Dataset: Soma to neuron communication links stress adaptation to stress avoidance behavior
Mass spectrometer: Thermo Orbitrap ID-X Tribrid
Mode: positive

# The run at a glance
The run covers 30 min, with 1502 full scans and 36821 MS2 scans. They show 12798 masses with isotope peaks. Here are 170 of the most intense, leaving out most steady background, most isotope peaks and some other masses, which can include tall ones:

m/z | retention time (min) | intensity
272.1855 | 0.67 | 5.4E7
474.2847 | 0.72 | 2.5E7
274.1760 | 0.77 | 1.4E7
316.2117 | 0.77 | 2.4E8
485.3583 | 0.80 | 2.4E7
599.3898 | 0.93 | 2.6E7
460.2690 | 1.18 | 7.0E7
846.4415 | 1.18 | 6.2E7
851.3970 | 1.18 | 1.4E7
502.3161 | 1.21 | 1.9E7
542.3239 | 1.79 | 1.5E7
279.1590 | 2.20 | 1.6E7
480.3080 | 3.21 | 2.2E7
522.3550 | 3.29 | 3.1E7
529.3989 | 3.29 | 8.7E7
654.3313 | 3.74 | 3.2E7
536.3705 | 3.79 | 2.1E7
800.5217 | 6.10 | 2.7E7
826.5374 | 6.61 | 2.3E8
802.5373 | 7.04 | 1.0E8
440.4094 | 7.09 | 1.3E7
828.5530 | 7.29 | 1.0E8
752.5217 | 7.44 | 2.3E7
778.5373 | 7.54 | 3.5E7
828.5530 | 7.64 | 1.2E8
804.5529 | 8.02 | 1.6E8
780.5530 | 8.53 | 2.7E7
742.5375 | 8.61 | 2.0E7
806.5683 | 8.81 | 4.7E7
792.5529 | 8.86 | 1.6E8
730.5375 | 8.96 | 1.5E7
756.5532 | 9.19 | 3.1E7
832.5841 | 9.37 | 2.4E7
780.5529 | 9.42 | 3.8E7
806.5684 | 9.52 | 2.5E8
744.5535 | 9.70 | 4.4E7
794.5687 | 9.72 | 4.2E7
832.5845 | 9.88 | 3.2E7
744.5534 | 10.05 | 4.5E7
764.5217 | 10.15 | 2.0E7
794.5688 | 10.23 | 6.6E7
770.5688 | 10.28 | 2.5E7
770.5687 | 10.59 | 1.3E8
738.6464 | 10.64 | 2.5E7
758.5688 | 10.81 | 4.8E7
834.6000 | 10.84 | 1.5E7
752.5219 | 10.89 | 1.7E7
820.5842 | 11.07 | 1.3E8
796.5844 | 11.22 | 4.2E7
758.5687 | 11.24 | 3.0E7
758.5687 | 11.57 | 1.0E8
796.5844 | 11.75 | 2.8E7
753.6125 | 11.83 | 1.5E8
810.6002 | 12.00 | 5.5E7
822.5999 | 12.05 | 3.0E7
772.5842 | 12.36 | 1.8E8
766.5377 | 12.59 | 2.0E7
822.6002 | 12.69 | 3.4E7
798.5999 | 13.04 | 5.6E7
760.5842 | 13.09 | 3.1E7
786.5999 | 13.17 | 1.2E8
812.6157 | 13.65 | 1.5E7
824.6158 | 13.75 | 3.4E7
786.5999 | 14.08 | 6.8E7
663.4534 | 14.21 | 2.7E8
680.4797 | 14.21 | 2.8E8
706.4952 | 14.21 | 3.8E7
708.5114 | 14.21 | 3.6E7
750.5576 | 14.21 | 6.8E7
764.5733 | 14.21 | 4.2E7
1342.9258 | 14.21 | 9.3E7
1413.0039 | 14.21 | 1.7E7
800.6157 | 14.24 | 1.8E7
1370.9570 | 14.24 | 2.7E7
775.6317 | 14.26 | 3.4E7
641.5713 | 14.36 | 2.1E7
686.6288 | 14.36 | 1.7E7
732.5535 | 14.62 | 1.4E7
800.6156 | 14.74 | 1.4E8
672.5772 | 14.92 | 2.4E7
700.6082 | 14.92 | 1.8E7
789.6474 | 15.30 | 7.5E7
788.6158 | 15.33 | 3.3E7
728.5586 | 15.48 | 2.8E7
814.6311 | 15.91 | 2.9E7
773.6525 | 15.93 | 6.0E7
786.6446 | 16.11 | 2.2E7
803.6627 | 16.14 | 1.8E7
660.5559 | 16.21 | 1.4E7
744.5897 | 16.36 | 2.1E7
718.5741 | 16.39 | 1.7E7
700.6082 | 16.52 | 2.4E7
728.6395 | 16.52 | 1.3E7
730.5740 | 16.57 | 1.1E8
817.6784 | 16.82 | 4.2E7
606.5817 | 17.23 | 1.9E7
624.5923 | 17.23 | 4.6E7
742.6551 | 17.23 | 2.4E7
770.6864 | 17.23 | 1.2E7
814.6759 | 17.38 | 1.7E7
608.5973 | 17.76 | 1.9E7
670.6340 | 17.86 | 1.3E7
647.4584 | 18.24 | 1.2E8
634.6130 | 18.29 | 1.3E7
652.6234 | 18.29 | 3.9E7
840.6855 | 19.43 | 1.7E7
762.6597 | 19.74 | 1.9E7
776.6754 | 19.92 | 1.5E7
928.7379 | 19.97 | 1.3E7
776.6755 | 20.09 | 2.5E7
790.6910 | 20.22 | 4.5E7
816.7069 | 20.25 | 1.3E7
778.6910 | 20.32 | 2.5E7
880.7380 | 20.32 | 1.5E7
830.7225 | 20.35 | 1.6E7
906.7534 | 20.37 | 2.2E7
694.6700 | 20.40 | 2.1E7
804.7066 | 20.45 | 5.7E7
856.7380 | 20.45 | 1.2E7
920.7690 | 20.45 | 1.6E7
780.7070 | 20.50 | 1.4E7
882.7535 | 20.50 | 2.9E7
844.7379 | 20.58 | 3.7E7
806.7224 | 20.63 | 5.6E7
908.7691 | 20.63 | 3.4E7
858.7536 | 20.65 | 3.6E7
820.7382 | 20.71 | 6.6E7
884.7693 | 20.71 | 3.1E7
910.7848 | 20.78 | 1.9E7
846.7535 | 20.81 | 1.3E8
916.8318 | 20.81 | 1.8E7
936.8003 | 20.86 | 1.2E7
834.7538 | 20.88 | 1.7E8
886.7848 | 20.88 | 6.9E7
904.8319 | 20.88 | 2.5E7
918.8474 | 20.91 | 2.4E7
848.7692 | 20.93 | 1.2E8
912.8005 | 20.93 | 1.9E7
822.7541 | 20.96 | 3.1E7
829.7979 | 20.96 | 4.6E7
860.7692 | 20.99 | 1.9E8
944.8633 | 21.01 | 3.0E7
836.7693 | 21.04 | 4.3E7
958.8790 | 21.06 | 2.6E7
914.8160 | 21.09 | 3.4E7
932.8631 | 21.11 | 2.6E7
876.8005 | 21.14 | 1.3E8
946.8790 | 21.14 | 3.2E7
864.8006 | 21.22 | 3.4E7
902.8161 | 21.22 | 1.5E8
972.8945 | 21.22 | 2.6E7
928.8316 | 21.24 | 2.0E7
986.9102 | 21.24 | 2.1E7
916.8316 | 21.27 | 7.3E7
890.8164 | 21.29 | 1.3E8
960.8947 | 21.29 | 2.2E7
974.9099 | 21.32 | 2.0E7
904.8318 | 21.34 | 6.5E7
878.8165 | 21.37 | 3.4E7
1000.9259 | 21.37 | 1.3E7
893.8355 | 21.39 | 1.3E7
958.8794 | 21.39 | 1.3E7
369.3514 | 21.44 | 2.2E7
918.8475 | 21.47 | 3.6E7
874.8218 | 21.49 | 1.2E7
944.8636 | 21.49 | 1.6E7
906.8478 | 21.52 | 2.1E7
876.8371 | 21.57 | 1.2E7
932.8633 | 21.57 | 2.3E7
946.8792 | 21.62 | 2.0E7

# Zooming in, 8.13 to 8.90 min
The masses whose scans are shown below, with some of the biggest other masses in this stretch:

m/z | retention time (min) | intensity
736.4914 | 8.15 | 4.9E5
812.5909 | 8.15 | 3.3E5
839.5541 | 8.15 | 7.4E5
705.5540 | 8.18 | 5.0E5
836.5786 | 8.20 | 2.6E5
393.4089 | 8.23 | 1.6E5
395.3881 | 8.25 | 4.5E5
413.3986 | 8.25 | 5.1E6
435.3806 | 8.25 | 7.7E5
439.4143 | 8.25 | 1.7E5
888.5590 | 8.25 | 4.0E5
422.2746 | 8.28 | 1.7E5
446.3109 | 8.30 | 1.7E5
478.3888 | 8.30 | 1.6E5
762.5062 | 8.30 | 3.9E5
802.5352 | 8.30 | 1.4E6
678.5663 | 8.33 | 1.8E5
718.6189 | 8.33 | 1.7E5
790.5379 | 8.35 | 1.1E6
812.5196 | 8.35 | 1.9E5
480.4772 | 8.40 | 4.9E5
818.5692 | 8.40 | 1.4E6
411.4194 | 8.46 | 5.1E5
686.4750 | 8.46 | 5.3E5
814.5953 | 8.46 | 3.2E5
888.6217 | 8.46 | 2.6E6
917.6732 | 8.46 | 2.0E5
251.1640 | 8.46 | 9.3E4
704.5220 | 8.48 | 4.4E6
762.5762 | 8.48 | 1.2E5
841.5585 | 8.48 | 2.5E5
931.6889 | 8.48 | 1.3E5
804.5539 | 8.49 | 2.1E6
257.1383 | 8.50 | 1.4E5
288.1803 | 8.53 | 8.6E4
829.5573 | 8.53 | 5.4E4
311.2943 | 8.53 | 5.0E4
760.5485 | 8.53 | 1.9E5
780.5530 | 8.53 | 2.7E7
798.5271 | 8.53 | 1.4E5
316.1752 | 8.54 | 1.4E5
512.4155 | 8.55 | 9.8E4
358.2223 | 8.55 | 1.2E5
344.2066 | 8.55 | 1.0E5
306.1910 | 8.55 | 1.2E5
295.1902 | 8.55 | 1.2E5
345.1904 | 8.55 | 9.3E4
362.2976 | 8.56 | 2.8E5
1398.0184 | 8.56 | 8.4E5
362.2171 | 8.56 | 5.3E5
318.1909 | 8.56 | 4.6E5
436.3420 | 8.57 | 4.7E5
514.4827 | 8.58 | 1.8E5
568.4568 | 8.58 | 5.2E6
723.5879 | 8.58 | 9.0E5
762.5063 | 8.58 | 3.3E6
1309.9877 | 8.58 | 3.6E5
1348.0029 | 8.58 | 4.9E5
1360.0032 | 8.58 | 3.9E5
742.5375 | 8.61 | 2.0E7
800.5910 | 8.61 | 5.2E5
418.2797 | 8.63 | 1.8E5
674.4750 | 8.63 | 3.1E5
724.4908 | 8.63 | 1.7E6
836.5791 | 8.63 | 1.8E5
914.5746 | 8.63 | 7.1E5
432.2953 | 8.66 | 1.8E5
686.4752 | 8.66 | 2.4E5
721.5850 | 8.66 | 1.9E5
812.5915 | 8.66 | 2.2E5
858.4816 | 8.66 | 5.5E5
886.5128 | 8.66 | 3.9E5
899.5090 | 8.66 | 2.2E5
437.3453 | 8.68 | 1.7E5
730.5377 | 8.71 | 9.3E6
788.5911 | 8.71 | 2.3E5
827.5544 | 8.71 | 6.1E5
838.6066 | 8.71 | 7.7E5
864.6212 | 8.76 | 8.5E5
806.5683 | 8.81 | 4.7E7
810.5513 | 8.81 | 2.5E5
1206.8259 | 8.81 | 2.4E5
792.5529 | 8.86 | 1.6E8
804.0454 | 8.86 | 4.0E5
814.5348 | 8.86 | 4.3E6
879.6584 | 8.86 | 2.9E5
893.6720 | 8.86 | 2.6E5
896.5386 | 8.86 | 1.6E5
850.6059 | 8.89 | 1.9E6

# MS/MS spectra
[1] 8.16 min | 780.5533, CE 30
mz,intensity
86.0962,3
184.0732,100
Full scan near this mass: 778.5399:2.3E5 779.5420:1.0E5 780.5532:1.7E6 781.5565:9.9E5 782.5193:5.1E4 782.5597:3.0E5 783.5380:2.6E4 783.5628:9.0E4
Likely formula C44H78NO8P ([M+H]+, ion C44H79NO8P+). Confidence 1.00. Class: Glycerophospholipids.
Peak assignments:
184.0732: C5H15NO4P+

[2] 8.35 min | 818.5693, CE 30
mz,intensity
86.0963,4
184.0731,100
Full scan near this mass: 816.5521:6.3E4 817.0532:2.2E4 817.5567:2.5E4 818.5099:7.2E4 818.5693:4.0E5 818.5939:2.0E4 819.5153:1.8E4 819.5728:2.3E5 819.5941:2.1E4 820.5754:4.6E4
Composition C47H81NO8P+; not identified further. Confidence 0.94. Class: Glycerophospholipids.
Peak assignments:
184.0731: C5H15NO4P+

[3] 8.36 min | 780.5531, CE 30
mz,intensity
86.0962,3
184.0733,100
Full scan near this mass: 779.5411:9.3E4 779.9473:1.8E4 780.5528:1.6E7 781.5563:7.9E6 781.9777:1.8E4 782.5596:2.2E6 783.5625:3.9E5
Likely formula C44H78NO8P ([M+H]+, ion C44H79NO8P+). Confidence 1.00. Class: Glycerophospholipids.
Peak assignments:
184.0733: C5H15NO4P+

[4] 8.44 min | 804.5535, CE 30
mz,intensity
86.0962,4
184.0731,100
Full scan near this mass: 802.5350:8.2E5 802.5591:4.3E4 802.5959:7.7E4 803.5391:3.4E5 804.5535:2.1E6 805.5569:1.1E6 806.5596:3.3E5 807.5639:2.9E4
Lipid: PC 38:7 (C46H78NO8P, [M+H]+). Sum composition; the individual chains are not resolved.
Peak assignments:
184.0731: C5H15NO4P+

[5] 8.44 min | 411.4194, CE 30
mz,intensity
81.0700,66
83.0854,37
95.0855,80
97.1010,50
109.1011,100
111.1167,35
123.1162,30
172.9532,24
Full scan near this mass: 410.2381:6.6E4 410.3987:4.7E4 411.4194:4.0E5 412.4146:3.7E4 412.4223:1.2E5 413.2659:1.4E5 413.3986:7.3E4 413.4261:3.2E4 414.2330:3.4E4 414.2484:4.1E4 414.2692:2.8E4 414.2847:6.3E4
Likely formula C27H54O2 ([M+H]+, ion C27H55O2+). Confidence 0.94.
Peak assignments:
123.1162: C9H15+
111.1167: C8H15+
109.1011: C8H13+
97.1010: C7H13+
95.0855: C7H11+
83.0854: C6H11+
81.0700: C6H9+

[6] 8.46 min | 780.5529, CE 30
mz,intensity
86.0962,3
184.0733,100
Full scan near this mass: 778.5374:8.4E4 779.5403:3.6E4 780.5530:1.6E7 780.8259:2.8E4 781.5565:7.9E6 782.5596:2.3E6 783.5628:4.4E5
Likely formula C44H78NO8P ([M+H]+, ion C44H79NO8P+). Confidence 1.00. Class: Glycerophospholipids.
Peak assignments:
184.0733: C5H15NO4P+

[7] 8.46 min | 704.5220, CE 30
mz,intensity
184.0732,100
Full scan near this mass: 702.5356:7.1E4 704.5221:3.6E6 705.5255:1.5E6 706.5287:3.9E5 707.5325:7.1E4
Lipid PC 30:1 (C38H74NO8P, [M+H]+); chains and positions are not fixed. Confidence 0.98.
Peak assignments:
184.0732: C5H15NO4P+

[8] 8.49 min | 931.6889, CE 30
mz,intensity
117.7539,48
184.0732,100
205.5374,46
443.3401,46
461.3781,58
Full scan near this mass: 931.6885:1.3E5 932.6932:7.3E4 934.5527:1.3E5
Tentatively the lipid PC 46:8 (C54H92NO8P, [M+NH4]+). Confidence 0.62.
Peak assignments:
461.3781: C33H49O+
443.3401: C31H43N2+
184.0732: C5H15NO4P+

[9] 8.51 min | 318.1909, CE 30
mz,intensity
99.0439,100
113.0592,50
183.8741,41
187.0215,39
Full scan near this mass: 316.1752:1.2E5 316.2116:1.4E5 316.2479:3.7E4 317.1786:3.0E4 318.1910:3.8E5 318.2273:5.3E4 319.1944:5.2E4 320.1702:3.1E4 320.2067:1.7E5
Tentative composition C15H28NO6+. Confidence 0.86.
Peak assignments:
113.0592: C6H9O2+
99.0439: C5H7O2+

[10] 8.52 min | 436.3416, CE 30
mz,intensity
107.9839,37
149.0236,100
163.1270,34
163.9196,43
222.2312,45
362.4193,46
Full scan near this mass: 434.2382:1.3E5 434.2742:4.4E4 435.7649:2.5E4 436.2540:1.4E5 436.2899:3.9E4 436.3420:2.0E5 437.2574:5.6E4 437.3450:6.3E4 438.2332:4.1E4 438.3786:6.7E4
Tentative composition C26H46NO4+. A better scan would help confirm this. Much of the strong signal is not assigned to this ion. The spectrum may be mixed.

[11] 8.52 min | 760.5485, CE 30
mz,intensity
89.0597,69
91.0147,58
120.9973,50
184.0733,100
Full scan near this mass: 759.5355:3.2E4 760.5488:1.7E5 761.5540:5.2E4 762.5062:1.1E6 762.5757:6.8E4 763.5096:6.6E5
Tentative composition C41H79NO9P+. Confidence 0.72. Class: Glycerophospholipids.
Peak assignments:
184.0733: C5H15NO4P+

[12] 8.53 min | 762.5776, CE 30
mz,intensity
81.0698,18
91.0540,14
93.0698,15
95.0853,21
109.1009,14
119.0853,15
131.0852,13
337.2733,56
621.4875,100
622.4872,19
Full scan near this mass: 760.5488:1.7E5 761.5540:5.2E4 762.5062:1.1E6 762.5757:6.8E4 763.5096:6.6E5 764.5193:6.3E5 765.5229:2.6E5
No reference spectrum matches. No confident formula. Fragments with one fitting formula: 131.0852 C10H11+, 119.0853 C9H11+, 109.1009 C8H13+, 95.0853 C7H11+, 93.0698 C7H9+, 91.0540 C7H7+, 81.0698 C6H9+. The spectrum may be mixed.

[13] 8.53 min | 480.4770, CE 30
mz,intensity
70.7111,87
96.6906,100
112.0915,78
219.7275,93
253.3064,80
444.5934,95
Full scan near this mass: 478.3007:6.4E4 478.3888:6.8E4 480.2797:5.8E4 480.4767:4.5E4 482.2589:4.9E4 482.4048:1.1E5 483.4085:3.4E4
Composition C31H62NO2+; not identified further. A better scan would help confirm this. Much of the strong signal is not assigned to this ion. The spectrum may be mixed.

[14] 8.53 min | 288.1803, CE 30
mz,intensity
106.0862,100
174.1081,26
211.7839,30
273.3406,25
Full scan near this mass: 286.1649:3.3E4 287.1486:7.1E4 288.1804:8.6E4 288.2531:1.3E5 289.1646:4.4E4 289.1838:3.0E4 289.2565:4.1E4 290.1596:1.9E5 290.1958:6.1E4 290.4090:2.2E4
Likely formula C14H25NO5 ([M+H]+, ion C14H26NO5+). A better scan would help confirm this. Confidence 0.70. The spectrum may be mixed.
Peak assignments:
106.0862: C4H12NO2+ (C10H14O3 lost)
Ranked candidates for C14H25NO5 [M+H]+:
O=C(O)CC1(CC(=O)N(CCO)CCO)CCCCC1 0.28
something else 0.72

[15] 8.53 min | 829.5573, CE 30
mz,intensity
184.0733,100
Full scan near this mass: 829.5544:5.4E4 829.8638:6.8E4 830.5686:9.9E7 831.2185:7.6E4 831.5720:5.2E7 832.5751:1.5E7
Tentative composition C48H79NO8P+. The selected precursor is its M+1 isotope peak. Confidence 0.84. The spectrum may be mixed.

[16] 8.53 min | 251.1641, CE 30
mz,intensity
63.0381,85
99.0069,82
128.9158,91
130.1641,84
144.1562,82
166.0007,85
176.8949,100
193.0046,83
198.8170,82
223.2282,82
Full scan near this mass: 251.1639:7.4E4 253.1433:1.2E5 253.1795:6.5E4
Tentative composition C15H23O3+. A better scan would help confirm this. Much of the strong signal is not assigned to this ion.

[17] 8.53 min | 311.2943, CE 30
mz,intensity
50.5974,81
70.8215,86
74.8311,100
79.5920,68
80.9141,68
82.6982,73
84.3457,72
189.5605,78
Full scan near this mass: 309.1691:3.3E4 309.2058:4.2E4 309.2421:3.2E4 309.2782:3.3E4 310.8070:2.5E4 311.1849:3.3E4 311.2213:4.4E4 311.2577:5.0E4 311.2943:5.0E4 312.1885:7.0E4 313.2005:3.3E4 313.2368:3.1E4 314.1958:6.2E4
Tentative composition C20H39O2+. May be an in-source fragment. Much of the strong signal is not assigned to this ion. The spectrum may be mixed.

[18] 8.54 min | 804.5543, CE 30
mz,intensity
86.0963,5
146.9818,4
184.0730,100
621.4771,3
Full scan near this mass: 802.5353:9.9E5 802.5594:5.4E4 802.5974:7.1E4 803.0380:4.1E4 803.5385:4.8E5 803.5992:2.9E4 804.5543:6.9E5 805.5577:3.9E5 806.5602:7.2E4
Lipid PC 38:7 (C46H78NO8P, [M+H]+); chains and positions are not fixed. Confidence 1.00.
Peak assignments:
184.0730: C5H15NO4P+
86.0963: C5H12N+

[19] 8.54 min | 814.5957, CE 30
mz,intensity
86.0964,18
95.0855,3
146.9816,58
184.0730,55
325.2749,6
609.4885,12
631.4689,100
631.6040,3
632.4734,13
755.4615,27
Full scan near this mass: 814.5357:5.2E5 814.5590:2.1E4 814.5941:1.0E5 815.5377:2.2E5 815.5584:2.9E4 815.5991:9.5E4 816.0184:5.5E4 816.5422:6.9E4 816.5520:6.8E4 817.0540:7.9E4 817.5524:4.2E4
Tentative composition C45H85NO9P+. Confidence 0.64. The spectrum may be mixed.
Peak assignments:
631.4689: C35H68O7P+ (C10H17NO2 lost)
609.4885: C36H68NO4P+•
184.0730: C5H15NO4P+
86.0964: C5H12N+

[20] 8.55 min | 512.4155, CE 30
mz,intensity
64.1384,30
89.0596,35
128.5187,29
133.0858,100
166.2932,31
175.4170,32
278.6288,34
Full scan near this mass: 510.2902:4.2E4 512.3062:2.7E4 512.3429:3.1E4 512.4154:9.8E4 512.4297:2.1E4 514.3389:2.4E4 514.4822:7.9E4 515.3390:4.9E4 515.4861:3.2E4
Composition C26H58NO8+; not identified further. A better scan would help confirm this. Much of the strong signal is not assigned to this ion.

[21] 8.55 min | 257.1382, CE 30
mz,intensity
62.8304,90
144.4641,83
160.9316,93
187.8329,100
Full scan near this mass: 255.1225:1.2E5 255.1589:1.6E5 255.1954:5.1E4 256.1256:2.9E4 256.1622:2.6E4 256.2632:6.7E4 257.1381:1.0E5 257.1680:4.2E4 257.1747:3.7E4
Tentative composition C13H21O5+. Another ion of the same compound would help confirm this. Much of the strong signal is not assigned to this ion.

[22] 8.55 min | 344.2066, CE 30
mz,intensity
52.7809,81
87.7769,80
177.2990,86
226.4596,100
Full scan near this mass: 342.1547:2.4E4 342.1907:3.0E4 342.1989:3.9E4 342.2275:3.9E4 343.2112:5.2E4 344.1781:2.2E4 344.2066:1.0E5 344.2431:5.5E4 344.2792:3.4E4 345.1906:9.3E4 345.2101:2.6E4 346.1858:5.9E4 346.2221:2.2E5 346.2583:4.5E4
Tentative composition C17H30NO6+. Another ion of the same compound would help confirm this. Much of the strong signal is not assigned to this ion. The spectrum may be mixed.

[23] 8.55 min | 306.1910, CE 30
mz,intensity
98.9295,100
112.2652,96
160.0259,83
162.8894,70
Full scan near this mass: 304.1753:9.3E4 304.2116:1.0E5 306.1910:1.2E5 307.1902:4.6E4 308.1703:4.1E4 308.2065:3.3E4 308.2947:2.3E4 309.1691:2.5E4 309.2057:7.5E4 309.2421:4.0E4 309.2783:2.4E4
Tentative composition C14H28NO6+. A better scan would help confirm this. Much of the strong signal is not assigned to this ion.

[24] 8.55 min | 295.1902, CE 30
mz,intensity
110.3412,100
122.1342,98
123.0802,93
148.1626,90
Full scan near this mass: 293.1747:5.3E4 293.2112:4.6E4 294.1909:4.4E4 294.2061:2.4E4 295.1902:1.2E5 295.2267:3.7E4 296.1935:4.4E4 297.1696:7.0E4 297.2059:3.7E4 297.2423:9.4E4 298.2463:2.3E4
Tentative composition C17H27O4+. A better scan would help confirm this. Much of the strong signal is not assigned to this ion.

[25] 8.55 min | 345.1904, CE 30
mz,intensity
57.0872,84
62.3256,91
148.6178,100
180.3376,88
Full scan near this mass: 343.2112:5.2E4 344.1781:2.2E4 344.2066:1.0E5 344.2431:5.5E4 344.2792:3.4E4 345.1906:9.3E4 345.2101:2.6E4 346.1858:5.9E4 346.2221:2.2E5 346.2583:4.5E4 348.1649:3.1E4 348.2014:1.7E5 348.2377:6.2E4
Tentative composition C17H29O7+. Another ion of the same compound would help confirm this. Much of the strong signal is not assigned to this ion.

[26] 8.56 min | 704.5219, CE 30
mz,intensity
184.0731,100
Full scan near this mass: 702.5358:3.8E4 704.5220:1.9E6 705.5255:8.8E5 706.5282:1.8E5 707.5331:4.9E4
Likely formula C38H74NO8P ([M+H]+, ion C38H75NO8P+). Confidence 0.96.
Peak assignments:
184.0731: C5H15NO4P+

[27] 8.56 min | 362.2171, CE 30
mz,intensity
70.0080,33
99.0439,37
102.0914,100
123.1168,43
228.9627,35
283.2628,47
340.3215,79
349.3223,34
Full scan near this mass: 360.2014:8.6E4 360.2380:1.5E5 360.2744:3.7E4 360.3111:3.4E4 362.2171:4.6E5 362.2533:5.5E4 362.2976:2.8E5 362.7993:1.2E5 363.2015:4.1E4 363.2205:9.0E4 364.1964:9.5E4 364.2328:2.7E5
Tentative composition C17H32NO7+. A better scan would help confirm this. The spectrum may be mixed.

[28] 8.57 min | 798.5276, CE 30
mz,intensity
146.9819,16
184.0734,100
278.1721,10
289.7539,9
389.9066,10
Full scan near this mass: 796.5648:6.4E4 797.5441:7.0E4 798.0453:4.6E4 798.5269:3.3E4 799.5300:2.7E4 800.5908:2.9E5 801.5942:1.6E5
Tentative composition C43H77NO10P+. Confidence 0.72. Class: Glycerophospholipids. The spectrum may be mixed.
Peak assignments:
184.0734: C5H15NO4P+

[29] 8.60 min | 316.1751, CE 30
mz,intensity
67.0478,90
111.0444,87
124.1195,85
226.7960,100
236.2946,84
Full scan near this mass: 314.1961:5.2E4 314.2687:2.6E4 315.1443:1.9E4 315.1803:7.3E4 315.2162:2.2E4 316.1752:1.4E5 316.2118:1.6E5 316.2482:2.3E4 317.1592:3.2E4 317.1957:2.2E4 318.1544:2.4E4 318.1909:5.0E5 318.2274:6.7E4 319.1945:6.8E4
Composition C15H26NO6+; not identified further. A better scan would help confirm this. Much of the strong signal is not assigned to this ion. The spectrum may be mixed.

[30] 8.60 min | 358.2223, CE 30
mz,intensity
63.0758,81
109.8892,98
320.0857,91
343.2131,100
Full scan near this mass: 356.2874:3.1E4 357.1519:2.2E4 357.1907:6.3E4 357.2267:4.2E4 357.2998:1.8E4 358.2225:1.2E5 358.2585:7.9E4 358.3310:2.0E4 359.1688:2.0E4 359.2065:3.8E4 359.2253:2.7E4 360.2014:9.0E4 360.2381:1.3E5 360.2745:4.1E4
Tentative composition C18H32NO6+. Another ion of the same compound would help confirm this. Much of the strong signal is not assigned to this ion.

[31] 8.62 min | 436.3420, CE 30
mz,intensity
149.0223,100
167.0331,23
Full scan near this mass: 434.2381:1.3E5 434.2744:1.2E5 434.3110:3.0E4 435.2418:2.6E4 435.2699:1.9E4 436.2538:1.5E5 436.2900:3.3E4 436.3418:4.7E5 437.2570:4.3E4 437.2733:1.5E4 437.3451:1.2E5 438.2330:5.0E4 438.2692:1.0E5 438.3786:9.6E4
Likely formula C26H42O4 ([M+NH4]+, ion C26H46NO4+). Confidence 0.97.
Peak assignments:
167.0331: C8H7O4+
149.0223: C8H5O3+
Ranked candidates for C26H42O4 [M+NH4]+:
Dinonyl phthalate, CCCCCCCCCOC(=O)c1ccccc1C(=O)OCCCCCCCCC 0.10
bis(2-ethylheptyl) benzene-1,2-dicarboxylate, CCCCCC(CC)COC(=O)c1ccccc1C(=O)OCC(CC)CCCCC 0.05
Di(2,6-dimethyl-4-heptyl) phthalate, CC(C)CC(CC(C)C)OC(=O)c1ccccc1C(=O)OC(CC(C)C)CC(C)C 0.05
dinonan-2-yl benzene-1,3-dicarboxylate, CCCCCCCC(C)OC(=O)c1cccc(C(=O)OC(C)CCCCCCC)c1 0.04
something else 0.76

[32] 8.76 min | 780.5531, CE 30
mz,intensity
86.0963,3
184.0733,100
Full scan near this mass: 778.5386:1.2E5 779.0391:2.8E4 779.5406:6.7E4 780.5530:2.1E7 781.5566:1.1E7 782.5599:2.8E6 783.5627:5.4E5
Likely formula C44H78NO8P ([M+H]+, ion C44H79NO8P+). Confidence 1.00. Class: Glycerophospholipids.
Peak assignments:
184.0733: C5H15NO4P+

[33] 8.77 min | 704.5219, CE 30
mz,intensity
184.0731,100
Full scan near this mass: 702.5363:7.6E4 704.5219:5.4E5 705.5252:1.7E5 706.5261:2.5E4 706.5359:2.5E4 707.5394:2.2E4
Level 3: PC 30:1 | C38H74NO8P | [M+H]+. Only the total of carbons and double bonds is known.
Peak assignments:
184.0731: C5H15NO4P+

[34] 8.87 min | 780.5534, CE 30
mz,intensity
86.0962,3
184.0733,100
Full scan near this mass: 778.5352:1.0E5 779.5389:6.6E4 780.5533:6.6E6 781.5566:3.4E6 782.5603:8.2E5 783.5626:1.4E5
Likely formula C44H78NO8P ([M+H]+, ion C44H79NO8P+). Confidence 1.00. Class: Glycerophospholipids.
Peak assignments:
184.0733: C5H15NO4P+

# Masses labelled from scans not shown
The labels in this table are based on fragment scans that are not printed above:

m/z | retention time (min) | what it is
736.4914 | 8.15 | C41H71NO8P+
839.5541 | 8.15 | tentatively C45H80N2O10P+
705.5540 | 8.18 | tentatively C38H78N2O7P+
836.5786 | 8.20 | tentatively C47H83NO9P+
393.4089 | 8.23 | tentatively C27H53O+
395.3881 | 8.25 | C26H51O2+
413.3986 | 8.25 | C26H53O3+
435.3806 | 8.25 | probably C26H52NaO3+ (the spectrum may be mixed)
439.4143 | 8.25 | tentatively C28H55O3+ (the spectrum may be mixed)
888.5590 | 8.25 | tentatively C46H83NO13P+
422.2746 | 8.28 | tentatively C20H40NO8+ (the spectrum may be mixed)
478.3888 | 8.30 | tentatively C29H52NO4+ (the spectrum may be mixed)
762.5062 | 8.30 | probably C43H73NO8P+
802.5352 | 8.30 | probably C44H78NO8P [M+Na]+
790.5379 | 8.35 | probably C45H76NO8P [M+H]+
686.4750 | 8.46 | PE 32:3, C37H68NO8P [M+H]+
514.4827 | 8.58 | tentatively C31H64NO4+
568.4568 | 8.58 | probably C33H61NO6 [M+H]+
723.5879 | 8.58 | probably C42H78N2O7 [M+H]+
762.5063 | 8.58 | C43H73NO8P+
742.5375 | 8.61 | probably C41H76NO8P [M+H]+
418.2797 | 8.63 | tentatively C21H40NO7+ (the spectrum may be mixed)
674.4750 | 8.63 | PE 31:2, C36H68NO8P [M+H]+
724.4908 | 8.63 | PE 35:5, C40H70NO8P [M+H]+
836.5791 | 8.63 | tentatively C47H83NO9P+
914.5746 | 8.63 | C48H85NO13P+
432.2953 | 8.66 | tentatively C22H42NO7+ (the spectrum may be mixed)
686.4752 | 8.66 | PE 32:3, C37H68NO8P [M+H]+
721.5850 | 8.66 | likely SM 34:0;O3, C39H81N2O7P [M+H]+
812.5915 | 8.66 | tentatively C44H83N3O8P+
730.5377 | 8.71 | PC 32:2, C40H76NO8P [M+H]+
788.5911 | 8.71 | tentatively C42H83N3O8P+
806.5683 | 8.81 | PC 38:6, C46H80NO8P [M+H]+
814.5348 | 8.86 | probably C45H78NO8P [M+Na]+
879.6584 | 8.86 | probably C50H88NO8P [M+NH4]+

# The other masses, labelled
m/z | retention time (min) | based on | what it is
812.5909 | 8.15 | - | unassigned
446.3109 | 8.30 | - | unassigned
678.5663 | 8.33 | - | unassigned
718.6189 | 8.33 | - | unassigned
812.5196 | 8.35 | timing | probably [M+Na]+ of the molecule that gives 790.5379 (C45H76NO8P)
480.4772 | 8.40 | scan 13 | probably C31H62NO2+ (the spectrum may be mixed)
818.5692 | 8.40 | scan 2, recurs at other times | C47H81NO8P+ (perhaps background, or a peak's tail)
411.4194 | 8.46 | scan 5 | probably C27H54O2 [M+H]+
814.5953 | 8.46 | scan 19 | tentatively C45H85NO9P+ (the spectrum may be mixed)
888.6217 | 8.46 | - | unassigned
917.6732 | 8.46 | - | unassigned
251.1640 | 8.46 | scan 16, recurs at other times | tentatively C15H23O3+ (the spectrum may be mixed) (perhaps background, or a peak's tail)
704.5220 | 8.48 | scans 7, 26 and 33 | PC 30:1, C38H74NO8P [M+H]+
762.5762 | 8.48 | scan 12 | unassigned
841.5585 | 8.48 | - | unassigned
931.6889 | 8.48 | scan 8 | tentatively PC 46:8, C54H92NO8P [M+NH4]+
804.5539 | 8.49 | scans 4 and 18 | PC 38:7, C46H78NO8P [M+H]+
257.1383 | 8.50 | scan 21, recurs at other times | tentatively C13H21O5+ (the spectrum may be mixed) (perhaps background, or a peak's tail)
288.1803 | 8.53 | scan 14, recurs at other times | probably C14H25NO5 [M+H]+ (the spectrum may be mixed) (perhaps background, or a peak's tail)
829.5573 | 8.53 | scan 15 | perhaps an isotope peak of C48H79NO8P+
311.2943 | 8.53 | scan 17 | tentatively C20H39O2+ (the spectrum may be mixed)
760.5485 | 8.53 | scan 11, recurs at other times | tentatively C41H79NO9P+ (perhaps background, or a peak's tail)
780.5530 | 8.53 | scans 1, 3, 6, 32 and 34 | probably C44H78NO8P [M+H]+
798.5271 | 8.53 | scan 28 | tentatively C43H77NO10P+ (the spectrum may be mixed)
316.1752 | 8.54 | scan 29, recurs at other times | probably C15H26NO6+ (the spectrum may be mixed) (perhaps background, or a peak's tail)
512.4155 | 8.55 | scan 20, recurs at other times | probably C26H58NO8+ (the spectrum may be mixed) (perhaps background, or a peak's tail)
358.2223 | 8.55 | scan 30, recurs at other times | tentatively C18H32NO6+ (the spectrum may be mixed) (perhaps background, or a peak's tail)
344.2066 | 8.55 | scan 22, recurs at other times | tentatively C17H30NO6+ (the spectrum may be mixed) (perhaps background, or a peak's tail)
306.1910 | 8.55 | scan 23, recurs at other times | tentatively C14H28NO6+ (the spectrum may be mixed) (perhaps background, or a peak's tail)
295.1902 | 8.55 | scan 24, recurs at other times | tentatively C17H27O4+ (the spectrum may be mixed) (perhaps background, or a peak's tail)
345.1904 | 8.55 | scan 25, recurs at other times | tentatively C17H29O7+ (the spectrum may be mixed) (perhaps background, or a peak's tail)
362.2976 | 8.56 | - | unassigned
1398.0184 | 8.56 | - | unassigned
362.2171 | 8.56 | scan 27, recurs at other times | tentatively C17H32NO7+ (the spectrum may be mixed) (perhaps background, or a peak's tail)
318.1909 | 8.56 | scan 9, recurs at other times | tentatively C15H28NO6+ (perhaps background, or a peak's tail)
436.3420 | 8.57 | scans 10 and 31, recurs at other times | probably C26H42O4 [M+NH4]+ (perhaps background, or a peak's tail)
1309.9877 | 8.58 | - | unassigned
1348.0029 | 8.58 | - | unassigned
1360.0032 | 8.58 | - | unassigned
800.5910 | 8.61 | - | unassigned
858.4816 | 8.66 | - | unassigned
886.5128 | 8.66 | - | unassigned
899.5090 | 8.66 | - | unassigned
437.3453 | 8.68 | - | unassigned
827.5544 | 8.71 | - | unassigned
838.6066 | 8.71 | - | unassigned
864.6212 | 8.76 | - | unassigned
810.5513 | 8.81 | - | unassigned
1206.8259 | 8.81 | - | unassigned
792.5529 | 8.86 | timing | probably [M+H]+ of the molecule that gives 814.5348 (C45H78NO8P)
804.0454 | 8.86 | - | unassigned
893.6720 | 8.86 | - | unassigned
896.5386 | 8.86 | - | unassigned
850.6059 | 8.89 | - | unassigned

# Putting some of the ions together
- At 8.35 min, 2 masses probably come from one molecule, C45H76NO8P: 790.5379 [M+H]+ and 812.5196 [M+Na]+.
- At 8.86 min, 2 masses probably come from one molecule, C45H78NO8P: 814.5348 [M+Na]+ and 792.5529 [M+H]+.